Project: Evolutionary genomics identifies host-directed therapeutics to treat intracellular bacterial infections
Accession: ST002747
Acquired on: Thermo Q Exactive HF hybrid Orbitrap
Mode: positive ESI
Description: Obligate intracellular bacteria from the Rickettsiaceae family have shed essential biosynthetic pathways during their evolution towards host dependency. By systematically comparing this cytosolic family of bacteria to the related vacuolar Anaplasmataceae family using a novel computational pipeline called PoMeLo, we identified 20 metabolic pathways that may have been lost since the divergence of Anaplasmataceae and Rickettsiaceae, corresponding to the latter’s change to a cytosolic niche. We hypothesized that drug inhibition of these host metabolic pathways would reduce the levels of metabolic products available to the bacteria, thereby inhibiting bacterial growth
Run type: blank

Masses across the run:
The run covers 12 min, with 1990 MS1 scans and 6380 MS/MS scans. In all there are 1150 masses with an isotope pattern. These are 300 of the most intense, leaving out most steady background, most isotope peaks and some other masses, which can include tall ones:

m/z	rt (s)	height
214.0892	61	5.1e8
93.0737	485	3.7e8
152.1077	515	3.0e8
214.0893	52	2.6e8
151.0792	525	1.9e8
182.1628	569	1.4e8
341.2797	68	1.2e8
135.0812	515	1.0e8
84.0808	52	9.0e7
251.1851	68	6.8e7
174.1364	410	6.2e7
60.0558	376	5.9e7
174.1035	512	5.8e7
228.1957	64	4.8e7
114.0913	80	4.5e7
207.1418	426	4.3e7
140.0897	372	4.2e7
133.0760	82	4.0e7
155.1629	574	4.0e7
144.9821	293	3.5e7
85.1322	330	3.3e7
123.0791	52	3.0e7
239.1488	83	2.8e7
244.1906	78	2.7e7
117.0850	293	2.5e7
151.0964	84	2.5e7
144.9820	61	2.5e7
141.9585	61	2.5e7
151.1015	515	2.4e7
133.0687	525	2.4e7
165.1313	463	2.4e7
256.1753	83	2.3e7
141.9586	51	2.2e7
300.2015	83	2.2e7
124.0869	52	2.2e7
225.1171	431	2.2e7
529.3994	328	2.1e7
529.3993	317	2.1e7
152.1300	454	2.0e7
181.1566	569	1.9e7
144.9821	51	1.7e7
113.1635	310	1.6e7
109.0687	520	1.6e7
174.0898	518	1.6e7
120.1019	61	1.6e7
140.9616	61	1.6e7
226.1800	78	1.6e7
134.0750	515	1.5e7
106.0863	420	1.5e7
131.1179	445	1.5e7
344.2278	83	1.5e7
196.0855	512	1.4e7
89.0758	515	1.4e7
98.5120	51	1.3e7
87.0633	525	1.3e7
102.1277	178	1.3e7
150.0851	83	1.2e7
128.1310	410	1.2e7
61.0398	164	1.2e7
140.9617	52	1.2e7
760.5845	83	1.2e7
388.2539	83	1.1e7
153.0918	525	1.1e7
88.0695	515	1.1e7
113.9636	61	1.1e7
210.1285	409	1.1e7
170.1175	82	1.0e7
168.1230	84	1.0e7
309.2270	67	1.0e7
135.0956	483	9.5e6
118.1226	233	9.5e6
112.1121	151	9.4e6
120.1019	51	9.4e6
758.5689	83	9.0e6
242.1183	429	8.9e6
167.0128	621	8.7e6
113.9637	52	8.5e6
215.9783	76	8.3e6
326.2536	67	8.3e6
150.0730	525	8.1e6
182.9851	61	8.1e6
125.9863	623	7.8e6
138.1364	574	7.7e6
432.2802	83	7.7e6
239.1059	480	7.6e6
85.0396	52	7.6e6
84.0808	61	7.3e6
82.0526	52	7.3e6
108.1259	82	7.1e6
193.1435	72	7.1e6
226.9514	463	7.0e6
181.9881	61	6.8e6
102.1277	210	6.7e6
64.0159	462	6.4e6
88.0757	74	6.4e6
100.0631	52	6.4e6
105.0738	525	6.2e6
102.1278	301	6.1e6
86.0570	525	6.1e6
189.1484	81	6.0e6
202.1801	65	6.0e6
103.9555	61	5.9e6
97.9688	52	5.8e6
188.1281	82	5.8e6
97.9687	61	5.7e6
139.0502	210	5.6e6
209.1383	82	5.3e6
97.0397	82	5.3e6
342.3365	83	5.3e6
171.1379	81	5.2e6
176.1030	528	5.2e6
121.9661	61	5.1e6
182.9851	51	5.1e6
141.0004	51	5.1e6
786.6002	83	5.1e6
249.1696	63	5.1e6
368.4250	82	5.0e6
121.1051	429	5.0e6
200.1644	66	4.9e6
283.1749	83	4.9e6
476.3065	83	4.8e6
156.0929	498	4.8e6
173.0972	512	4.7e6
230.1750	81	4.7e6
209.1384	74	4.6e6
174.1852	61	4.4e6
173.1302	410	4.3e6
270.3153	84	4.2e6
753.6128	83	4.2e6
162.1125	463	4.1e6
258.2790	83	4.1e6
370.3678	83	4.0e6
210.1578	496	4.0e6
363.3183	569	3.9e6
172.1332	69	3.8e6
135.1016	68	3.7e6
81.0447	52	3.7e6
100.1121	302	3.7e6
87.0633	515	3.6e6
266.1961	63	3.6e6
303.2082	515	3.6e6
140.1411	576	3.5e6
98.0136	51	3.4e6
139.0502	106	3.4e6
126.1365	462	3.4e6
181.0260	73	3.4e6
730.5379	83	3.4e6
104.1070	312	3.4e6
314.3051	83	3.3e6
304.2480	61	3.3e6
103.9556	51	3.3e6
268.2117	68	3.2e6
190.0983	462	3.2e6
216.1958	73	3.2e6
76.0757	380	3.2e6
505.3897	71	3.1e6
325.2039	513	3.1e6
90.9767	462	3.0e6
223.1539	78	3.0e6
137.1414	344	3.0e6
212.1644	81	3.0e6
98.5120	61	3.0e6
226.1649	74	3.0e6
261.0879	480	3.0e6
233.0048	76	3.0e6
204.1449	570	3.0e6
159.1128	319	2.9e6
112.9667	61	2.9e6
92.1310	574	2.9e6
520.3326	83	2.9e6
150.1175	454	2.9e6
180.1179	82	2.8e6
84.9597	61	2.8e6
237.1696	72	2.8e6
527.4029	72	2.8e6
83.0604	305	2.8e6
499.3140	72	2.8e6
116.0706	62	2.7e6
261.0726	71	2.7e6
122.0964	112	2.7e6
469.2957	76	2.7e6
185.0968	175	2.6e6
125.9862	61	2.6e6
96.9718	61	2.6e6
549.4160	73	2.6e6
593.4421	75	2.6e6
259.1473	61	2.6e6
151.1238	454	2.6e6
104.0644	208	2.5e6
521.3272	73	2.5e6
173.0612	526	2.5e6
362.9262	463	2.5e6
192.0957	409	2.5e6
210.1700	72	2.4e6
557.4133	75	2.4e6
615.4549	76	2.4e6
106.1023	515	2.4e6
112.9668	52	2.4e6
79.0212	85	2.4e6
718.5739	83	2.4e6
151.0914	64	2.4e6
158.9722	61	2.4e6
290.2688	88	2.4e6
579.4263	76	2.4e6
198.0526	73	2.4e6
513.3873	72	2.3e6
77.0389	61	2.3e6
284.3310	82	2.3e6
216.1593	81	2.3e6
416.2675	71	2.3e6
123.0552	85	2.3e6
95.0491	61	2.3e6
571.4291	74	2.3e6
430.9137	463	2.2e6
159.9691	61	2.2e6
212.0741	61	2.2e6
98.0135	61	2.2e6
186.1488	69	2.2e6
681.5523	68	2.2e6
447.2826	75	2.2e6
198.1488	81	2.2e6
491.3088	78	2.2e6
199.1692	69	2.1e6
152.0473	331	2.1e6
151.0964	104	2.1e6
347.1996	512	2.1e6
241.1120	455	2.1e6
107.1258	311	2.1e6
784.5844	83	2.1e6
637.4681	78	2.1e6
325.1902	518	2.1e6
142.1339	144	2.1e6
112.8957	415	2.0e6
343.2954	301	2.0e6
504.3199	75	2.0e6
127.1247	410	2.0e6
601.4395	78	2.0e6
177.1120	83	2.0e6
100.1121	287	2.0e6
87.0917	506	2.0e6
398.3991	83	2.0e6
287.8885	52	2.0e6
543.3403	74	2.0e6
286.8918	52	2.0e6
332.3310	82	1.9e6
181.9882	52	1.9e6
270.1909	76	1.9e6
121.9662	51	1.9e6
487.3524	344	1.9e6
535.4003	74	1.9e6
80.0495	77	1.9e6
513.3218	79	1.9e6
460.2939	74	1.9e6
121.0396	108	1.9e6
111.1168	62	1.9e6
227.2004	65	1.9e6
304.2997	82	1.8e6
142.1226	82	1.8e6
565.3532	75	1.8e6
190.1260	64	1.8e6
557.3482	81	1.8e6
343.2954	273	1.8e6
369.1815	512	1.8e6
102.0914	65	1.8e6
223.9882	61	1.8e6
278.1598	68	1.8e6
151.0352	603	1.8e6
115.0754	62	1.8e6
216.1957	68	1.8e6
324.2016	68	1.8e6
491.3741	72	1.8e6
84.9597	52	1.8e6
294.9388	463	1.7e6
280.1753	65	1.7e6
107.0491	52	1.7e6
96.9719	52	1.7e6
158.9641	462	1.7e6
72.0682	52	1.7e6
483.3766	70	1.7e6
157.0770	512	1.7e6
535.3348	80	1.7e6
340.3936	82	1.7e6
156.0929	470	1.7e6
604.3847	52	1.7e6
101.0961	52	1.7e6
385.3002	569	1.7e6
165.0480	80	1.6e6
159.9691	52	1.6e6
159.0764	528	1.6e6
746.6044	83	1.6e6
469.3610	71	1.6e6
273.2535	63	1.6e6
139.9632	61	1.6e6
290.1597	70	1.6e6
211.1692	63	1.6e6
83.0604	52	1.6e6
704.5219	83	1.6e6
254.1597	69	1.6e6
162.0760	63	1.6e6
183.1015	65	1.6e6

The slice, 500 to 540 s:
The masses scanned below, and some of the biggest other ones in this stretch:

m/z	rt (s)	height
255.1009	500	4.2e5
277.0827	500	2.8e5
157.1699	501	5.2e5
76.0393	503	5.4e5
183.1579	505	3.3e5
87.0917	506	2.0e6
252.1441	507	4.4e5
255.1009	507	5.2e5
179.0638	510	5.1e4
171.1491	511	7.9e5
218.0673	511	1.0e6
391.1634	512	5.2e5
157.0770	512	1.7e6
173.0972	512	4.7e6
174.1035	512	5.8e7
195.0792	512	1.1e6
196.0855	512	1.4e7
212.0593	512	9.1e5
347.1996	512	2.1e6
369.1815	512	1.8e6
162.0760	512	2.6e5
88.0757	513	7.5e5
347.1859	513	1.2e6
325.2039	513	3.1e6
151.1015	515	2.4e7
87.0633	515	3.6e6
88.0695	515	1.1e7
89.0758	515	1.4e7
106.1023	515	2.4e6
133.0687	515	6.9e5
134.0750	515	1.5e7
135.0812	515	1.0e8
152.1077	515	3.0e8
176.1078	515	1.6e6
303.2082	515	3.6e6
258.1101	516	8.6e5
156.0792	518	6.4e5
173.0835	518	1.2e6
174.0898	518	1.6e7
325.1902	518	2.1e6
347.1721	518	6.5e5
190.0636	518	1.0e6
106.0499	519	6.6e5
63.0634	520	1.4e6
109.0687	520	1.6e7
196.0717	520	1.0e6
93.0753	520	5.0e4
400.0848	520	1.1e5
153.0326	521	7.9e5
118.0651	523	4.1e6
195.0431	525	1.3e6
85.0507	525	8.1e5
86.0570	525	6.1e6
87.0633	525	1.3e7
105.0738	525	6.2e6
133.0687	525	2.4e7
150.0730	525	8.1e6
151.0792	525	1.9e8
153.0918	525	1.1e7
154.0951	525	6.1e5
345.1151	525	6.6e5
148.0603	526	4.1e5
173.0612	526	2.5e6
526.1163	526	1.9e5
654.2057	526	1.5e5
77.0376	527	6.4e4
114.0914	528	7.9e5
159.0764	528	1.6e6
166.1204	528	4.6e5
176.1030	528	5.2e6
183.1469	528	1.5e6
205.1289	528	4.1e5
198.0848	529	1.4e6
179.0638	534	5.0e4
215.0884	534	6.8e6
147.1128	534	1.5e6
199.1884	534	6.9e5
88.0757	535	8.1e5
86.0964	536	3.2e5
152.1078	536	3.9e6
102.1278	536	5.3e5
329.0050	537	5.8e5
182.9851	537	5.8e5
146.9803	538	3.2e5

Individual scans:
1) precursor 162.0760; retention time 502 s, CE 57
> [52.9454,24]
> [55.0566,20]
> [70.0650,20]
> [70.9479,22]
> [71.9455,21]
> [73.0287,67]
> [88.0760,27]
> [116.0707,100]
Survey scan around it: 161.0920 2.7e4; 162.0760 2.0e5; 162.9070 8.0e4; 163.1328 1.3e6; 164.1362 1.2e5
Ion formula C6H12NO4+; adduct and structure open. Class: Carboxylic acids and derivatives.
Fragment ions:
70.0650 C4H8N+
73.0287 C3H5O2+
88.0760 C4H10NO+
116.0707 C5H10NO2+

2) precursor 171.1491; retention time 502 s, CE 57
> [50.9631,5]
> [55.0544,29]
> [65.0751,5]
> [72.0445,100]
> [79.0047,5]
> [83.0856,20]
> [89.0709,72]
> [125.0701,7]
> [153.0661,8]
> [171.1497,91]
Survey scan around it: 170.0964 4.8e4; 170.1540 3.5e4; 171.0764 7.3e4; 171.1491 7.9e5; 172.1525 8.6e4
Likely formula C9H18N2O ([M+H]+, ion C9H19N2O+).
Fragment ions:
55.0544 C4H7+
72.0445 C3H6NO+
83.0856 C6H11+
89.0709 C3H9N2O+
171.1497 C9H19N2O+ precursor
Chance of each structure for C9H18N2O [M+H]+:
0.27 3-Cyclohexyl-1,1-dimethylurea, CN(C)C(=O)NC1CCCCC1
0.73 other

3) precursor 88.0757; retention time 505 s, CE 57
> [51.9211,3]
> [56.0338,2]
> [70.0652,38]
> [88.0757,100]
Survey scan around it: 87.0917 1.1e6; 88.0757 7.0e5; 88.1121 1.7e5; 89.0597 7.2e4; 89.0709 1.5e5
Likely formula C4H9NO ([M+H]+, ion C4H10NO+).
Fragment ions:
70.0652 C4H8N+
88.0757 C4H10NO+ precursor
Chance of each structure for C4H9NO [M+H]+:
0.05 2-(1-Aziridinyl)ethanol, OCCN1CC1
0.05 (1-methylaziridin-2-yl)methanol, CN1CC1CO
0.04 1-(methylamino)prop-2-en-1-ol, C=CC(O)NC
0.03 2-aminobut-3-en-2-ol, C=CC(C)(N)O
0.83 other

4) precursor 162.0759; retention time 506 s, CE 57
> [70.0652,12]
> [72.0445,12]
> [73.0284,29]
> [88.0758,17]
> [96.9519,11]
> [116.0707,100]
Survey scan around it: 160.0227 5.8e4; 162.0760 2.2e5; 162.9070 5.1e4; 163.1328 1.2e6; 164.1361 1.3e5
Likely formula C6H11NO4 ([M+H]+, ion C6H12NO4+). Class: Carboxylic acids and derivatives.
Fragment ions:
70.0652 C4H8N+
72.0445 C3H6NO+
73.0284 C3H5O2+
88.0758 C4H10NO+
116.0707 C5H10NO2+

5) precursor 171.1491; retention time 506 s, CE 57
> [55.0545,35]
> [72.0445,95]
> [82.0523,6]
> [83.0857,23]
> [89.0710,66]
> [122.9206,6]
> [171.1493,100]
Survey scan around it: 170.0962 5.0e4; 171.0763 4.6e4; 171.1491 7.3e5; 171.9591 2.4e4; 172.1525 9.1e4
Likely formula C9H18N2O ([M+H]+, ion C9H19N2O+).
Fragment ions:
55.0545 C4H7+
72.0445 C3H6NO+
83.0857 C6H11+
89.0710 C3H9N2O+
171.1493 C9H19N2O+ precursor
Chance of each structure for C9H18N2O [M+H]+:
0.28 3-Cyclohexyl-1,1-dimethylurea, CN(C)C(=O)NC1CCCCC1
0.72 other

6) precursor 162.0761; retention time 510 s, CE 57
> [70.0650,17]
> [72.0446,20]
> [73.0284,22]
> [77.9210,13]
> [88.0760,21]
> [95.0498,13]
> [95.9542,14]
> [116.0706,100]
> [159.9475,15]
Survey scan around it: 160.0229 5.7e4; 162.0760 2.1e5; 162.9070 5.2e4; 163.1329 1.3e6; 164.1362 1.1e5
Likely formula C6H11NO4 ([M+H]+, ion C6H12NO4+). Class: Carboxylic acids and derivatives.
Fragment ions:
70.0650 C4H8N+
72.0446 C3H6NO+
73.0284 C3H5O2+
88.0760 C4H10NO+
116.0706 C5H10NO2+

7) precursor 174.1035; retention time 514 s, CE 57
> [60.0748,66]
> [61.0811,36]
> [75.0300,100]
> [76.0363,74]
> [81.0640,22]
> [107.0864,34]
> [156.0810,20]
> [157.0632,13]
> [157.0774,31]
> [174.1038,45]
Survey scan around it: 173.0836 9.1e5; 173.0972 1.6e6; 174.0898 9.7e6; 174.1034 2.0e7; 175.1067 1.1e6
Precursor loses NH3 to 157.0774.

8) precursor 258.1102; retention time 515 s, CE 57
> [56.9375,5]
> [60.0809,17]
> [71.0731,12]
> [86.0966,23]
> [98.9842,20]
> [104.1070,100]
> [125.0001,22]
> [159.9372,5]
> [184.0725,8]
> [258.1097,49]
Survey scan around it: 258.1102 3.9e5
C8H20NO6P, seen as [M+H]+. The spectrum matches Glycero-3-phosphocholine, C[N+](C)(C)CCOP(=O)([O-])OCC(O)CO (MSI level 2). (Lipids and lipid-like molecules / Glycerophospholipids).
Fragment ions:
60.0809 C3H10N+
86.0966 C5H12N+
98.9842 H4O4P+
104.1070 C5H14NO+
125.0001 C2H6O4P+
184.0725 C5H15NO4P+
258.1097 C8H21NO6P+ precursor

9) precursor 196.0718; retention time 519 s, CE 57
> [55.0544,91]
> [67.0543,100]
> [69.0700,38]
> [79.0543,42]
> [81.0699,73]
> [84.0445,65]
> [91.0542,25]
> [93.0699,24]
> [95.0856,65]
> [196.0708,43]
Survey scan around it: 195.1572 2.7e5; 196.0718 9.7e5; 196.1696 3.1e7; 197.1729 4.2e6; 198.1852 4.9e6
Small ions: 93.0699 C7H9+, 91.0542 C7H7+, 84.0445 C4H6NO+, 81.0699 C6H9+, 79.0543 C6H7+, 69.0700 C5H9+, 67.0543 C5H7+, 55.0544 C4H7+. Possible markers: 91.0542 (benzyl or tropylium), 84.0445 (glutamate or glutamine fragment). The spectrum may be mixed.

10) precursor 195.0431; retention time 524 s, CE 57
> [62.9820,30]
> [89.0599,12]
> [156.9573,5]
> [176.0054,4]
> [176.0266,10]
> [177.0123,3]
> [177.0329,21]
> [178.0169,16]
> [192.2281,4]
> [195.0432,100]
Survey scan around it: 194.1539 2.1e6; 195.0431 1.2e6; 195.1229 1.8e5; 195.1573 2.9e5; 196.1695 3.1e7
Precursor loses NH3 to 178.0169, H2O to 177.0329. Small ions: 89.0599 C4H9O2+. Possible markers: 89.0599 (polyethylene glycol unit).

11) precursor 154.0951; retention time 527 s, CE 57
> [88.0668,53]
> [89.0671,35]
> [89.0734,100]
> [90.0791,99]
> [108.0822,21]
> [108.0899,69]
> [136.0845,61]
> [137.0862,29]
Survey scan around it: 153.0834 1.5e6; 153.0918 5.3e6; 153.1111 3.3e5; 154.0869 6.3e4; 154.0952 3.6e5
Precursor loses H2O to 136.0845, CH2O2 to 108.0899, CH2O2 + H2O to 90.0791.

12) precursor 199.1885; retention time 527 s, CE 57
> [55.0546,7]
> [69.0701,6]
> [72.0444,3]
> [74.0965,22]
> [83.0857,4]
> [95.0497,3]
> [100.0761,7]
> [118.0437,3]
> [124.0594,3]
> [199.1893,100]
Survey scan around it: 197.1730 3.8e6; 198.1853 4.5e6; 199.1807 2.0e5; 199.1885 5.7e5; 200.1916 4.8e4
Tentatively Azacyclotridecan-2-one, O=C1CCCCCCCCCCCN1 (C12H23NO, [M+H]+). What was isolated is the M+1 isotope of that ion.

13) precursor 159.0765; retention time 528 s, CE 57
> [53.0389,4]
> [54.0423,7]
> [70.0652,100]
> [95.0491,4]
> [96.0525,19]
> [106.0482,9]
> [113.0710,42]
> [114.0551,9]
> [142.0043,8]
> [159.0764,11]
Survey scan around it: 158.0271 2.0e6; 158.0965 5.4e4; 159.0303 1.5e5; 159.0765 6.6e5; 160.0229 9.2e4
Ion formula C6H11N2O3+; adduct and structure open. Class: Carboxylic acids and derivatives.
Fragment ions:
53.0389 C4H5+
70.0652 C4H8N+
113.0710 C5H9N2O+
114.0551 C5H8NO2+
159.0764 C6H11N2O3+ precursor

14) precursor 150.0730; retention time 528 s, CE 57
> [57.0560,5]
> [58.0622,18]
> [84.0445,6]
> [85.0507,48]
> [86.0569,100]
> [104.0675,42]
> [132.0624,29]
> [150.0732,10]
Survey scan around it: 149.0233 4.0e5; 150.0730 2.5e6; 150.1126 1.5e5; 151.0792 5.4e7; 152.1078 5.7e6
Precursor loses H2O to 132.0624, CH2O2 to 104.0675, CH2O2 + H2O to 86.0569.

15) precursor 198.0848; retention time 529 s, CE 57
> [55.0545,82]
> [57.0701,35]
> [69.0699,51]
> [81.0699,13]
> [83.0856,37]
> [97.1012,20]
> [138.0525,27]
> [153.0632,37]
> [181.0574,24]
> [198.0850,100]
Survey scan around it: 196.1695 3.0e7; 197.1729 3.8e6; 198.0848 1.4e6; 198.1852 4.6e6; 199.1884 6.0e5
[M+Na]+ of C6H13N3O3, probably Citrulline, NC(=O)NCCCC(N)C(=O)O. Class: Carboxylic acids and derivatives. The spectrum may be mixed.
Fragment ions:
55.0545 C4H7+
57.0701 C4H9+
69.0699 C5H9+
138.0525 C5H9NNaO2+
153.0632 C5H10N2NaO2+
181.0574 C6H10N2NaO3+
198.0850 C6H13N3NaO3+ precursor
Chance of each structure for C6H13N3O3 [M+Na]+:
0.86 Citrulline, NC(=O)NCCCC(N)C(=O)O
0.14 other

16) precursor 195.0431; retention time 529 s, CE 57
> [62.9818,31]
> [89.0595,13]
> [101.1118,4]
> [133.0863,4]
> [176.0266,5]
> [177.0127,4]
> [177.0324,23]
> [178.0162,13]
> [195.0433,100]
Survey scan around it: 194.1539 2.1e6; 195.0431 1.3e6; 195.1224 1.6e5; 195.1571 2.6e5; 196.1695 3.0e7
Precursor loses NH3 to 178.0162, H2O to 177.0324. Small ions: 89.0595 C4H9O2+. Possible markers: 89.0595 (polyethylene glycol unit).

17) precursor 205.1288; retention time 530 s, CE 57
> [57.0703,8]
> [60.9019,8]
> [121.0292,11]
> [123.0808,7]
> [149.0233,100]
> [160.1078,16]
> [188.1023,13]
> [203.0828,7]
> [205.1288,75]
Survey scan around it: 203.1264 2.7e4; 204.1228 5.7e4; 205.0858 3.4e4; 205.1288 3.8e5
Precursor loses NH3 to 188.1023, CH3NO to 160.1078. Small ions: 160.1078 C6H14N3O2+.

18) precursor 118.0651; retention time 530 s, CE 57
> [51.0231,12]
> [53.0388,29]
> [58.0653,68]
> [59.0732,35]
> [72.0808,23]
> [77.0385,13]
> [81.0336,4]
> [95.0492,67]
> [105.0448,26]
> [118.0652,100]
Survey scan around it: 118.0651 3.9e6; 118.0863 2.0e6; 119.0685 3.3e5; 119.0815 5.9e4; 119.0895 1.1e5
Ion formula C8H8N+; adduct and structure open.

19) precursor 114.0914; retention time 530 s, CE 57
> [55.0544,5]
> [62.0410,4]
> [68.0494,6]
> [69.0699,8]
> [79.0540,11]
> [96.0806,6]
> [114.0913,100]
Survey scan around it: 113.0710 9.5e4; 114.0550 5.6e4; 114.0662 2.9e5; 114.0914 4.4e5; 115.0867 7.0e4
[M+H]+ of C6H11NO, probably Caprolactam, OC1=NCCCCC1.
Fragment ions:
55.0544 C4H7+
68.0494 C4H6N+
69.0699 C5H9+
79.0540 C6H7+
96.0806 C6H10N+
114.0913 C6H12NO+ precursor
Chance of each structure for C6H11NO [M+H]+:
0.70 Caprolactam, OC1=NCCCCC1
0.07 Cyclohexanone oxime, ON=C1CCCCC1
0.23 other

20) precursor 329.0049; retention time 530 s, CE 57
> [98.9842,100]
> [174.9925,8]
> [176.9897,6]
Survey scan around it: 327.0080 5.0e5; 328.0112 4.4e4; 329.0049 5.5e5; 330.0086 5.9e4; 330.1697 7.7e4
Tentative composition C9H19Cl3O4P+. What was isolated is the M+2 isotope of that ion.

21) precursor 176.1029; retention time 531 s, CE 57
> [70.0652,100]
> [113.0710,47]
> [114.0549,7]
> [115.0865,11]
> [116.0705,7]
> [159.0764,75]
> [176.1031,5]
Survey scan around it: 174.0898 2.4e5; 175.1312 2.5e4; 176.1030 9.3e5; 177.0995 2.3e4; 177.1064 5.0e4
Appears at about the same time as scan 15, and together they fit one molecule, C6H13N3O3, as [M+Na]+ there and [M+H]+ here. C6H13N3O3, seen as [M+H]+. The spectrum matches Citrulline, NC(=O)NCCCC(N)C(=O)O (MSI level 2). Compound class: Carboxylic acids and derivatives.
Fragment ions:
70.0652 C4H8N+
113.0710 C5H9N2O+
114.0549 C5H8NO2+
115.0865 C5H11N2O+
116.0705 C5H10NO2+
159.0764 C6H11N2O3+
176.1031 C6H14N3O3+ precursor

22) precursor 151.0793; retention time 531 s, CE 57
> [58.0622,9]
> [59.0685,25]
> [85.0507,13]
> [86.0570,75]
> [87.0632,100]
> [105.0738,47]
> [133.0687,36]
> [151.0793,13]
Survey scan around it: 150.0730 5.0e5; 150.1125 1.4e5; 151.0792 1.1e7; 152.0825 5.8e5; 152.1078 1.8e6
Precursor loses H2O to 133.0687, CH2O2 to 105.0738, CH2O2 + H2O to 87.0632.

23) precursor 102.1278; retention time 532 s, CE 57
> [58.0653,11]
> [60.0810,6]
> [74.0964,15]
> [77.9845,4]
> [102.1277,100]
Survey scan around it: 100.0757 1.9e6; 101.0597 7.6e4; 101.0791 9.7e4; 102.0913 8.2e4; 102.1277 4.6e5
Likely formula C6H15N ([M+H]+, ion C6H16N+). Class: Organonitrogen compounds.
Fragment ions:
58.0653 C3H8N+
60.0810 C3H10N+
74.0964 C4H12N+
102.1277 C6H16N+ precursor
Chance of each structure for C6H15N [M+H]+:
0.41 Triethylamine, CCN(CC)CC
0.16 hexylamine, CCCCCCN
0.05 1,3-Dimethylbutylamine, CC(C)CC(C)N
0.38 other

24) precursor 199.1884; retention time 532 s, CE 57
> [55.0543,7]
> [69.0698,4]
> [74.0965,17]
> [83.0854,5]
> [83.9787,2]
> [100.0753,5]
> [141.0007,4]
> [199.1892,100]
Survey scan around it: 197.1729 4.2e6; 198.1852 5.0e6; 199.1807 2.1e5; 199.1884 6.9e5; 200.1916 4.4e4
Tentatively Azacyclotridecan-2-one, O=C1CCCCCCCCCCCN1 (C12H23NO, [M+H]+). What was isolated is the M+1 isotope of that ion.

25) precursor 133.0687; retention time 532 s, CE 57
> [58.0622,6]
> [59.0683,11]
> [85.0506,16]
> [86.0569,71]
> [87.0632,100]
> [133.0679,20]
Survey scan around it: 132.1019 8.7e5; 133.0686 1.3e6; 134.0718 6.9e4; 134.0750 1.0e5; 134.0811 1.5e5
Precursor loses CH2O2 to 87.0632, C2H2O3 to 59.0683.

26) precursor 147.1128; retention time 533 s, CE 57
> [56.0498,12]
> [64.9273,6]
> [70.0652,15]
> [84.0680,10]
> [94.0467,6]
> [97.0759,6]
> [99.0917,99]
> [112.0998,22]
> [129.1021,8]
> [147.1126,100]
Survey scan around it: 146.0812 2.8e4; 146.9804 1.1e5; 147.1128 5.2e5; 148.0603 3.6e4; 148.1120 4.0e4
Ion formula C6H15N2O2+; adduct and structure open. Class: Diazinanes.
Fragment ions:
56.0498 C3H6N+
70.0652 C4H8N+
97.0759 C5H9N2+
99.0917 C5H11N2+
129.1021 C6H13N2O+
147.1126 C6H15N2O2+ precursor

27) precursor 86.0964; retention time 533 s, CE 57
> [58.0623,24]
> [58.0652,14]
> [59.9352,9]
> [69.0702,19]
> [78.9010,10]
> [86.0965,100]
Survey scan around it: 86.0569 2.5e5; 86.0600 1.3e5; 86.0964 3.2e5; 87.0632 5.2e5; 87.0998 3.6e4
Likely formula C5H11N ([M+H]+, ion C5H12N+). The spectrum may be mixed.

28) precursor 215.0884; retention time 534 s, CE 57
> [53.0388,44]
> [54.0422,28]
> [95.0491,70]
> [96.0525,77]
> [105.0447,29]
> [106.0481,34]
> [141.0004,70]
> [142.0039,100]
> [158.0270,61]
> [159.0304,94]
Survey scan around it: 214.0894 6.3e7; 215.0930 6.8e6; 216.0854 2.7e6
Small ions: 105.0447 C6H5N2+, 53.0388 C4H5+. The spectrum may be mixed.

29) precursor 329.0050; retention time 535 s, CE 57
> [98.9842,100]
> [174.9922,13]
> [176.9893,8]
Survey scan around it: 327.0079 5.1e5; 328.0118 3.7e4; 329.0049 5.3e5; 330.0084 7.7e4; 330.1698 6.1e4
Tentative composition C9H19Cl3O4P+. What was isolated is the M+2 isotope of that ion.

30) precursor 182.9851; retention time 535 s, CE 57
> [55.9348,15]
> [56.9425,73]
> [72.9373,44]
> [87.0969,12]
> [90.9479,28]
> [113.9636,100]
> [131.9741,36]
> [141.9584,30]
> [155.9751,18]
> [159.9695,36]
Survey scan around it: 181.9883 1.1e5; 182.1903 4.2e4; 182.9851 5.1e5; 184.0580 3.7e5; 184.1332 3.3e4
Reads as inorganic or metal-containing ion.

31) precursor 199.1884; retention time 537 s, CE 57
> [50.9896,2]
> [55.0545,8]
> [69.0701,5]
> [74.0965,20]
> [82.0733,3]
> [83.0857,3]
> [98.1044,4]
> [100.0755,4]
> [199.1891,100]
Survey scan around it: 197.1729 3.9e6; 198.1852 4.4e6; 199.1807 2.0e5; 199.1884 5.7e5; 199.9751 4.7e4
Small ions: 74.0965 C4H12N+.

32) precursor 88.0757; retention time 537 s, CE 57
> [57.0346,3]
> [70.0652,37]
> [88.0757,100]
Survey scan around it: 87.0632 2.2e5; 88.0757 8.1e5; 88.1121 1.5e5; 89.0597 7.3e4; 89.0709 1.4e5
Likely formula C4H9NO ([M+H]+, ion C4H10NO+). This scan alone may not settle the call.
Fragment ions:
70.0652 C4H8N+
88.0757 C4H10NO+ precursor
Chance of each structure for C4H9NO [M+H]+:
0.24 2-(1-Aziridinyl)ethanol, OCCN1CC1
0.04 2-aminobut-3-en-2-ol, C=CC(C)(N)O
0.03 (1-methylaziridin-2-yl)methanol, CN1CC1CO
0.69 other

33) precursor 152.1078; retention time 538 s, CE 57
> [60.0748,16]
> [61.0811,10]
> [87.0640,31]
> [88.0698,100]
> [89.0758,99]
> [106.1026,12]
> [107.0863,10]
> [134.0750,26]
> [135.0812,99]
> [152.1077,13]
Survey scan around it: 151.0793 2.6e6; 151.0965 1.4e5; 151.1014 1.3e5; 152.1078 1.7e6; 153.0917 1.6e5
Precursor loses NH3 to 135.0812, CH2O2 to 106.1026.

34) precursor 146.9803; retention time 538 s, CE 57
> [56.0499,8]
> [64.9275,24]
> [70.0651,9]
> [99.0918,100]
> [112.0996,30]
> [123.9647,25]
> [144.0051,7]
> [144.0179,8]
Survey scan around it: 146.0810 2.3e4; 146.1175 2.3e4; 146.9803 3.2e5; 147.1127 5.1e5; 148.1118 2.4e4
Unassigned. The spectrum may be mixed.

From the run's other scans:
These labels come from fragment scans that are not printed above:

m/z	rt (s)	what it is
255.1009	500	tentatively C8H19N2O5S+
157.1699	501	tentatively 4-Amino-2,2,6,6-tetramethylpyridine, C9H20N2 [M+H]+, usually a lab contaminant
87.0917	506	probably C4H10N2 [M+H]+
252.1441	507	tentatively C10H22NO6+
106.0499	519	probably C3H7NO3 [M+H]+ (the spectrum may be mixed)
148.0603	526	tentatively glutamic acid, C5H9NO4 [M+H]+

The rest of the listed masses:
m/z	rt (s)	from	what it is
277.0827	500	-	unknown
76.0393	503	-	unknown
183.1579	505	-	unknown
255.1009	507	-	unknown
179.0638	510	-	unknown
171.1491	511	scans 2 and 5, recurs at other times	probably C9H18N2O [M+H]+ (perhaps background, or a peak's tail)
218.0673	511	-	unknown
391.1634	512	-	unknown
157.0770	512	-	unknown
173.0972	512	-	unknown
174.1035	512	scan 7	unknown
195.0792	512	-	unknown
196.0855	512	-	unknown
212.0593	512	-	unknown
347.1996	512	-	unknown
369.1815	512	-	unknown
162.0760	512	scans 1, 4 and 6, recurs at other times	probably C6H11NO4 [M+H]+ (perhaps background, or a peak's tail)
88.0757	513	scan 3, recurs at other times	probably C4H9NO [M+H]+ (perhaps background, or a peak's tail)
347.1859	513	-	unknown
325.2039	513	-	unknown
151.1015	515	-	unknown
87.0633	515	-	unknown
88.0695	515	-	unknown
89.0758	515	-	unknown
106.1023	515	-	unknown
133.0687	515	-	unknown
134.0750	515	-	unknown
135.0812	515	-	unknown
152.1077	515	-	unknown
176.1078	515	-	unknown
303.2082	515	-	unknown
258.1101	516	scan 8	putatively Glycero-3-phosphocholine, C8H20NO6P [M+H]+
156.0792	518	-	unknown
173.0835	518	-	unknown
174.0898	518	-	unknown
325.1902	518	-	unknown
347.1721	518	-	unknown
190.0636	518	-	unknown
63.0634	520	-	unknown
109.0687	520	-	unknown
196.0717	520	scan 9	unknown
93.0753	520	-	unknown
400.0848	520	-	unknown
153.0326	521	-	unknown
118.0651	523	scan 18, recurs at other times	probably C8H8N+ (perhaps background, or a peak's tail)
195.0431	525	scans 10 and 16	unknown
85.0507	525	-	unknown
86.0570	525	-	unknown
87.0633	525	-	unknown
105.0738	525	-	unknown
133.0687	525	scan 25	unknown
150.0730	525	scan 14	unknown
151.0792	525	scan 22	unknown
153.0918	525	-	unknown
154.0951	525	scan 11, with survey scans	probably an isotope peak of 153.0918
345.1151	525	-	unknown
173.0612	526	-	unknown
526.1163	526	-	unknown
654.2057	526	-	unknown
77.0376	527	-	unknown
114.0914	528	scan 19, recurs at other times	likely Caprolactam, C6H11NO [M+H]+, usually a lab contaminant (perhaps background, or a peak's tail)
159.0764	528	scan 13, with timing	probably [M+H-NH3]+ of the molecule that gives 176.1030 (putatively Citrulline)
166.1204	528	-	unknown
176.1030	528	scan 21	putatively Citrulline, C6H13N3O3 [M+H]+
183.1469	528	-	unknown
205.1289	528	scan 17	unknown
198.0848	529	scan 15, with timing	probably [M+Na]+ of the molecule that gives 176.1030 (putatively Citrulline)
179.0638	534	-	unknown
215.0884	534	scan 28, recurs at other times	unknown (perhaps background, or a peak's tail)
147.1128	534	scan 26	C6H15N2O2+
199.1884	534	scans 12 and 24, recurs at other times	perhaps an isotope peak of C12H24NO+ (perhaps background, or a peak's tail)
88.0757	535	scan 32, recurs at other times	probably C4H9NO [M+H]+ (perhaps background, or a peak's tail)
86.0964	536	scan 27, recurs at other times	probably C5H11N [M+H]+ (the spectrum may be mixed) (perhaps background, or a peak's tail)
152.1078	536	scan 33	unknown
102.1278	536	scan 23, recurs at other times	probably C6H15N [M+H]+ (perhaps background, or a peak's tail)
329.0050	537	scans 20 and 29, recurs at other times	perhaps an isotope peak of C9H19Cl3O4P+ (perhaps background, or a peak's tail)
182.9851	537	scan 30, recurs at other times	probably an inorganic or metal-containing ion (perhaps background, or a peak's tail)
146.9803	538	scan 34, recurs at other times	unknown (perhaps background, or a peak's tail)

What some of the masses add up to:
- At 528 s, 3 masses probably come from one molecule, putatively Citrulline (C6H13N3O3): 176.1030 [M+H]+, 198.0848 [M+Na]+ and 159.0764 [M+H-NH3]+.